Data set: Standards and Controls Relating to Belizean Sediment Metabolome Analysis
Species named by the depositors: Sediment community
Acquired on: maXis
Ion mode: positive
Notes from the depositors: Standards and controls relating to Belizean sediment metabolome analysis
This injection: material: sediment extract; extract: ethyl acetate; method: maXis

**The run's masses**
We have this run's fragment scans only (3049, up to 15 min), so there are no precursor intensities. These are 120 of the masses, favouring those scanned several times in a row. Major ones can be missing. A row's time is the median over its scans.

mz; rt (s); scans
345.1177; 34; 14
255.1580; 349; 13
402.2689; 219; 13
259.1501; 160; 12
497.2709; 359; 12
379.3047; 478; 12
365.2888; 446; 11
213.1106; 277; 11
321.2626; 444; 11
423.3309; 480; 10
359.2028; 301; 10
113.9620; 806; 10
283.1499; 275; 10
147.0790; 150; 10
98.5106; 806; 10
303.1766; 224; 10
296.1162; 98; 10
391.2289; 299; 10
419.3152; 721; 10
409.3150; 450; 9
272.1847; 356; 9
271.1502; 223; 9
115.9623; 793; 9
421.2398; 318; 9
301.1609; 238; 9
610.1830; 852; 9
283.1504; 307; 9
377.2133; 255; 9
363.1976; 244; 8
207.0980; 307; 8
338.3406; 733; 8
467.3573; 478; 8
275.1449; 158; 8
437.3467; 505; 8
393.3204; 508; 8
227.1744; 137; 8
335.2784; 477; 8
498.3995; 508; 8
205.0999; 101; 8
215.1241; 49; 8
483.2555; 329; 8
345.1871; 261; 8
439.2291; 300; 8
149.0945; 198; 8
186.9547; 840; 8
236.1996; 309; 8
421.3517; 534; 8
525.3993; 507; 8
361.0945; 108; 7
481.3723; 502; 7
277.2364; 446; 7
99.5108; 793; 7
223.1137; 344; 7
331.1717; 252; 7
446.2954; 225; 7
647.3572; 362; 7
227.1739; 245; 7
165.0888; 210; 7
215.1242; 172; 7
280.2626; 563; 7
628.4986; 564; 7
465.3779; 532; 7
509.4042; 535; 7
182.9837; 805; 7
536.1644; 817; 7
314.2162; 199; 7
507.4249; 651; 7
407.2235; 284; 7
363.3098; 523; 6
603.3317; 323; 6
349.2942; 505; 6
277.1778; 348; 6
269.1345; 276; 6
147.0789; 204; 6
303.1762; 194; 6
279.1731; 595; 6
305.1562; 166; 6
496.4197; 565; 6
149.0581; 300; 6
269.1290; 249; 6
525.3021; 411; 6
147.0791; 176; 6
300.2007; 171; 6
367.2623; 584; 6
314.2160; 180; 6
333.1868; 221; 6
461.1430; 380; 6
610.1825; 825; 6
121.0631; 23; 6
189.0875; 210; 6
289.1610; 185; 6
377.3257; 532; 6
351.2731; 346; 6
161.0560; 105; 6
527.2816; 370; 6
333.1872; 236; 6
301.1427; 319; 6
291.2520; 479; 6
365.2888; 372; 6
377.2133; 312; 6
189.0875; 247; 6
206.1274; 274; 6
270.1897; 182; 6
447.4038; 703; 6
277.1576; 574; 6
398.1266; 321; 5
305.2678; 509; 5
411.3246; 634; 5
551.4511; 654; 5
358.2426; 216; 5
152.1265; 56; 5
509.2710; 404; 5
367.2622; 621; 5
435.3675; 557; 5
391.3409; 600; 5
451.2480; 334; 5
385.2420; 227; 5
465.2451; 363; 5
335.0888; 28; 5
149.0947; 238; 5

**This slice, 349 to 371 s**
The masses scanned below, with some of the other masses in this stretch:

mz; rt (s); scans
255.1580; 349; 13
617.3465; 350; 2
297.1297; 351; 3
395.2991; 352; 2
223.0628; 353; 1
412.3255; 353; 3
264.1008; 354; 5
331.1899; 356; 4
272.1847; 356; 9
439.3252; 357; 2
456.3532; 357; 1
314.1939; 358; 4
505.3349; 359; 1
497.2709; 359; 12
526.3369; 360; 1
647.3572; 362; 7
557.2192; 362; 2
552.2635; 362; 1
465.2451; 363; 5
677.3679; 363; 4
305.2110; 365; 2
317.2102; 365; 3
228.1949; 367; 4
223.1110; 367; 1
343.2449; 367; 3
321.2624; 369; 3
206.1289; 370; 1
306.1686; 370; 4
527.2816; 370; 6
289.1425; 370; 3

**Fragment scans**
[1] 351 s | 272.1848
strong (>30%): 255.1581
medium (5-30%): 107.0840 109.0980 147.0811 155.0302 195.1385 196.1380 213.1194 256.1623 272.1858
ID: Best ion formula, uncertain: C14H26NO4+.
Peaks: 272.1858: precursor; 255.1581: C14H23O4+ (NH3 lost); 107.0840: C8H11+

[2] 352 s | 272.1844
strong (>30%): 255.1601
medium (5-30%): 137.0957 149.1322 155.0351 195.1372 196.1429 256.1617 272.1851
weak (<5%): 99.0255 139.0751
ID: Best ion formula, uncertain: C14H26NO4+. This scan alone may not settle the call.

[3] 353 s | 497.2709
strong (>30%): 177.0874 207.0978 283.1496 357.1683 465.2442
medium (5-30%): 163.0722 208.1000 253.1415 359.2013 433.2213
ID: Unassigned.

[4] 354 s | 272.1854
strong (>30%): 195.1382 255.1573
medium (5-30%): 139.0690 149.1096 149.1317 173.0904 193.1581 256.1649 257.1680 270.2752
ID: Best ion formula, uncertain: C14H26NO4+.
Peaks: 255.1573: C14H23O4+ (NH3 lost); 193.1581: C13H21O+ (CH5NO3 lost); 149.1317: C11H17+

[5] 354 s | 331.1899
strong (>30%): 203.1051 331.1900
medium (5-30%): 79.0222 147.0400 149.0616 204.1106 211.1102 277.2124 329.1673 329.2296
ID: Composition C20H27O4+; not identified further. Much of the strong signal is not assigned to this ion.

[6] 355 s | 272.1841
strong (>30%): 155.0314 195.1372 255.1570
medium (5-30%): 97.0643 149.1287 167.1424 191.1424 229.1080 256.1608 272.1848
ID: Best ion formula, uncertain: C14H26NO4+. This scan alone may not settle the call.
Peaks: 272.1848: precursor; 255.1570: C14H23O4+ (NH3 lost); 195.1372: C12H19O2+ (C2H7NO2 lost); 191.1424: C13H19O+; 167.1424: C11H19O+; 97.0643: C6H9O+

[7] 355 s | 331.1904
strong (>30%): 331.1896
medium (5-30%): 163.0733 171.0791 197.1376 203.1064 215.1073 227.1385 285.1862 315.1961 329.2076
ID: Composition C20H27O4+; not identified further.

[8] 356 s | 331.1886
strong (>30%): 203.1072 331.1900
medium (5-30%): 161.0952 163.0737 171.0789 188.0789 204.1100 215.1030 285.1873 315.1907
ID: Best ion formula, uncertain: C20H27O4+.

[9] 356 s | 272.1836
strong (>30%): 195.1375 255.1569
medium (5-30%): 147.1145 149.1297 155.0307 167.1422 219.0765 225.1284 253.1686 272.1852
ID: Best ion formula, uncertain: C14H26NO4+. This scan alone may not settle the call.
Peaks: 272.1852: precursor; 255.1569: C14H23O4+ (NH3 lost); 195.1375: C12H19O2+ (C2H7NO2 lost); 167.1422: C11H19O+

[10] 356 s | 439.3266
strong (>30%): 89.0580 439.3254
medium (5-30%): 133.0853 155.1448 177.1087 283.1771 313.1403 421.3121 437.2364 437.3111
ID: Fragments with one fitting formula: 133.0853 C6H13O3+. Possible markers: 133.0853 (polyethylene glycol unit).

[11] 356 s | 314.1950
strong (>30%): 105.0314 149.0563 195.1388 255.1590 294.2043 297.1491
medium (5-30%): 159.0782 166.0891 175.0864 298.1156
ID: Best ion formula, uncertain: C16H28NO5+. The call may need more than this one scan.

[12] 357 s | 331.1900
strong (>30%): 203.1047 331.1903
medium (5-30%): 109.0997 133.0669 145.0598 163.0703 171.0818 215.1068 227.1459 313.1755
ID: Unassigned.

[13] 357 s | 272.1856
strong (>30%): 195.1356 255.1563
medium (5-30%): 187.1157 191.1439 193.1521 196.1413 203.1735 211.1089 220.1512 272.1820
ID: Best ion formula, uncertain: C14H26NO4+.
Peaks: 272.1820: precursor; 255.1563: C14H23O4+ (NH3 lost)

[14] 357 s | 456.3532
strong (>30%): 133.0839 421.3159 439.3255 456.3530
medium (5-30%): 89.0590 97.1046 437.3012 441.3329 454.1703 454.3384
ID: Neutral losses: NH3 to 439.3255. Fragments with one fitting formula: 89.0590 C4H9O2+. Possible markers: 89.0590 (polyethylene glycol unit).

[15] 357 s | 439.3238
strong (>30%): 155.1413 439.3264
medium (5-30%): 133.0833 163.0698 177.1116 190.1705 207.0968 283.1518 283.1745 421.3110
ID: Neutral losses: H2O to 421.3110.

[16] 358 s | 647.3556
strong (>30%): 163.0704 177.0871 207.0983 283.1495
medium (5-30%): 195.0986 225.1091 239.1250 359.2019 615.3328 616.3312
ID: C24H47N12O9+; most likely C24H46N12O9 as [M+H]+. No structure assigned. This scan alone may not settle the call.
Ranked candidates for C24H46N12O9 [M+H]+: 0.40 COCN(COC)c1nc(NCOCNc2nc(N(COC)COC)nc(N(COC)COC)n2)nc(N(COC)COC)n1; 0.60 other
Peaks: 359.2019: C14H27N6O5+; 283.1495: C11H19N6O3+; 239.1250: C11H17N3O3+•; 225.1091: C10H15N3O3+•; 207.0983: C8H11N6O+; 195.0986: C9H13N3O2+•; 177.0871: C7H9N6+; 163.0704: C5H11N2O4+

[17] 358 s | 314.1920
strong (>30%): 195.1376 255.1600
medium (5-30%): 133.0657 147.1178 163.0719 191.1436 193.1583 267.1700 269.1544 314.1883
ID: No annotation.

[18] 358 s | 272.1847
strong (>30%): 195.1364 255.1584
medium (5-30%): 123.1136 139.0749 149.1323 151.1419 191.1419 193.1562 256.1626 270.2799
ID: Best ion formula, uncertain: C14H26NO4+. This scan alone may not settle the call.
Peaks: 255.1584: C14H23O4+ (NH3 lost); 195.1364: C12H19O2+ (C2H7NO2 lost); 191.1419: C13H19O+; 149.1323: C11H17+; 139.0749: C8H11O2+

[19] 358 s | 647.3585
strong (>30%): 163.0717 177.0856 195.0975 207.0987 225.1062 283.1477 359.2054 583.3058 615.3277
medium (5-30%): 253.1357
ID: C24H47N12O9+; most likely C24H46N12O9 as [M+H]+. No structure assigned. This scan alone may not settle the call.
Ranked candidates for C24H46N12O9 [M+H]+: 0.40 COCN(COC)c1nc(NCOCNc2nc(N(COC)COC)nc(N(COC)COC)n2)nc(N(COC)COC)n1; 0.60 other
Peaks: 615.3277: C23H43N12O8+ (CH4O lost); 283.1477: C10H23N2O7+; 225.1062: C7H17N2O6+; 207.0987: C10H13N3O2+•; 195.0975: C7H11N6O+; 177.0856: C6H13N2O4+; 163.0717: C6H7N6+

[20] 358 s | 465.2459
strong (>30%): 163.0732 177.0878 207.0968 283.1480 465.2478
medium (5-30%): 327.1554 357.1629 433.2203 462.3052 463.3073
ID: Not annotated.

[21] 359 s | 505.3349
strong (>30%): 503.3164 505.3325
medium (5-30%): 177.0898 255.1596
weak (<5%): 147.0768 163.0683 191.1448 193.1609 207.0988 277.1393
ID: Best ion formula, uncertain: C24H50NaO9+. Another ion of the same compound would help confirm this.

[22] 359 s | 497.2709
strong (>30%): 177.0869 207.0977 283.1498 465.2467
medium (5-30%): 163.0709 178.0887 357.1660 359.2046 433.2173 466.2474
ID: Best ion formula, uncertain: C22H37N6O7+. The call may need more than this one scan.
Peaks: 433.2173: C20H29N6O5+; 283.1498: C11H19N6O3+; 207.0977: C8H11N6O+; 177.0869: C7H9N6+

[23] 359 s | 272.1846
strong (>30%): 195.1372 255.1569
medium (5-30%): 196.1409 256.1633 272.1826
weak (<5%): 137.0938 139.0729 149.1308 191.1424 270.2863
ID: Best ion formula, uncertain: C14H26NO4+. This scan alone may not settle the call.
Peaks: 272.1826: precursor; 255.1569: C14H23O4+ (NH3 lost); 195.1372: C12H19O2+ (C2H7NO2 lost); 191.1424: C13H19O+; 149.1308: C11H17+

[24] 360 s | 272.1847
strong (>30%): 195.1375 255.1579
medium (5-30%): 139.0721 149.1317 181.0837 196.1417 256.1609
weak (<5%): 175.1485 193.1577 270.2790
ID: Best ion formula, uncertain: C14H26NO4+. This scan alone may not settle the call.
Peaks: 255.1579: C14H23O4+ (NH3 lost); 195.1375: C12H19O2+ (C2H7NO2 lost); 193.1577: C13H21O+ (CH5NO3 lost); 149.1317: C11H17+

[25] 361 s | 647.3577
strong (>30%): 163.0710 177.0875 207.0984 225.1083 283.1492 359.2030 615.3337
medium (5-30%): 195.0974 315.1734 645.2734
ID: C24H47N12O9+; most likely C24H46N12O9 as [M+H]+. No structure assigned. This scan alone may not settle the call.
Ranked candidates for C24H46N12O9 [M+H]+: 0.40 COCN(COC)c1nc(NCOCNc2nc(N(COC)COC)nc(N(COC)COC)n2)nc(N(COC)COC)n1; 0.60 other
Peaks: 225.1083: C8H13N6O2+; 195.0974: C7H11N6O+; 177.0875: C7H9N6+

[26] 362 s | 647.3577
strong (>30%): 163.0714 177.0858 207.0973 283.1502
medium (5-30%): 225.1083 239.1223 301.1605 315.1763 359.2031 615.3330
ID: C24H47N12O9+; most likely C24H46N12O9 as [M+H]+. No structure assigned. This scan alone may not settle the call.
Ranked candidates for C24H46N12O9 [M+H]+: 0.40 COCN(COC)c1nc(NCOCNc2nc(N(COC)COC)nc(N(COC)COC)n2)nc(N(COC)COC)n1; 0.60 other
Peaks: 283.1502: C11H19N6O3+; 239.1223: C8H19N2O6+; 225.1083: C8H13N6O2+; 207.0973: C8H11N6O+; 177.0858: C6H13N2O4+; 163.0714: C6H7N6+

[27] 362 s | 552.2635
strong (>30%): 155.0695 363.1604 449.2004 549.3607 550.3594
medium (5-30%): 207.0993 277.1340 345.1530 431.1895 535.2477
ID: Composition C24H42NO13+; not identified further. Another ion of the same compound would help confirm this.

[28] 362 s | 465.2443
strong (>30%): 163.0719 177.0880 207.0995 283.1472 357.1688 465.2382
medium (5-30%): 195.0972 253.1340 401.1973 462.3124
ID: Unassigned.

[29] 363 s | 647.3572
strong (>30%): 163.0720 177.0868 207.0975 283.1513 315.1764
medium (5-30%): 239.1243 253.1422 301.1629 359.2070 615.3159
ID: Best ion formula, uncertain: C24H47N12O9+.
Ranked candidates for C24H46N12O9 [M+H]+: 0.33 COCN(COC)c1nc(NCOCNc2nc(N(COC)COC)nc(N(COC)COC)n2)nc(N(COC)COC)n1; 0.67 other
Peaks: 239.1243: C9H15N6O2+; 207.0975: C8H11N6O+; 177.0868: C7H9N6+; 163.0720: C6H7N6+

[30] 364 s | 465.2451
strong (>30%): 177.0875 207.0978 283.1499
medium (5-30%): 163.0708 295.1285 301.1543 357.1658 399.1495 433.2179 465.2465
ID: Best ion formula, uncertain: C23H38NaO8+.
Peaks: 465.2465: precursor; 433.2179: C22H34NaO7+ (CH4O lost); 283.1499: C13H24NaO5+; 207.0978: C10H16NaO3+; 177.0875: C9H14NaO2+

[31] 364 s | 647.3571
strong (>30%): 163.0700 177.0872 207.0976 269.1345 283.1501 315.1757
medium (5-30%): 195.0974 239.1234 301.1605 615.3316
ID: Best ion formula, uncertain: C24H47N12O9+.
Ranked candidates for C24H46N12O9 [M+H]+: 0.33 COCN(COC)c1nc(NCOCNc2nc(N(COC)COC)nc(N(COC)COC)n2)nc(N(COC)COC)n1; 0.67 other
Peaks: 283.1501: C11H19N6O3+; 269.1345: C10H17N6O3+; 239.1234: C9H15N6O2+; 207.0976: C8H11N6O+; 195.0974: C7H11N6O+; 177.0872: C7H9N6+; 163.0700: C5H11N2O4+

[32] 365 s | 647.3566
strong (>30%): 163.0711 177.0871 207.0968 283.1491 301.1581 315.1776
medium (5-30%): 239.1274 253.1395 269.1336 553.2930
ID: Best ion formula, uncertain: C24H47N12O9+.
Ranked candidates for C24H46N12O9 [M+H]+: 0.33 COCN(COC)c1nc(NCOCNc2nc(N(COC)COC)nc(N(COC)COC)n2)nc(N(COC)COC)n1; 0.67 other
Peaks: 301.1581: C10H25N2O8+; 253.1395: C10H17N6O2+; 239.1274: C14H15N4+; 177.0871: C7H9N6+

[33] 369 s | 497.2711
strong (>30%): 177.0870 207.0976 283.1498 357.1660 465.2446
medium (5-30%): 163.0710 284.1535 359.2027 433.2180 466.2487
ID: Tentative formulas, best first: C24H42NaO9+, score 0.22.

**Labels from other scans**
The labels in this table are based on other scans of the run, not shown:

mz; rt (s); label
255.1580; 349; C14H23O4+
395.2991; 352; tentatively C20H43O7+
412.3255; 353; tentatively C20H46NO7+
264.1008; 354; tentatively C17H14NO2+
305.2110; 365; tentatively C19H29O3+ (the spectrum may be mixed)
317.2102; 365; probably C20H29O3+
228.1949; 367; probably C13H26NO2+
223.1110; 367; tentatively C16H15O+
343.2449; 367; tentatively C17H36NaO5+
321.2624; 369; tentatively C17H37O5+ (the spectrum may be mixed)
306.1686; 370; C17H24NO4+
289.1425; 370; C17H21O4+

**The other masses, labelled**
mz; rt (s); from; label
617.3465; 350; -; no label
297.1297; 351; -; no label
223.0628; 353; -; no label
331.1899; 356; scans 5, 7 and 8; probably C20H27O4+ (the spectrum may be mixed)
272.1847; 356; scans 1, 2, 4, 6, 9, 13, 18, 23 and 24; tentatively C14H26NO4+
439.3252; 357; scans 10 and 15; no label
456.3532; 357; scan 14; no label
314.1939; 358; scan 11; tentatively C16H28NO5+
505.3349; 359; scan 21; tentatively C24H50NaO9+
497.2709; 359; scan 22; tentatively C22H37N6O7+
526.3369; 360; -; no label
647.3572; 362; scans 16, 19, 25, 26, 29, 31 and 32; probably C24H46N12O9 [M+H]+
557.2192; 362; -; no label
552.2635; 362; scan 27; probably C24H42NO13+
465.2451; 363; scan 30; tentatively C23H38NaO8+
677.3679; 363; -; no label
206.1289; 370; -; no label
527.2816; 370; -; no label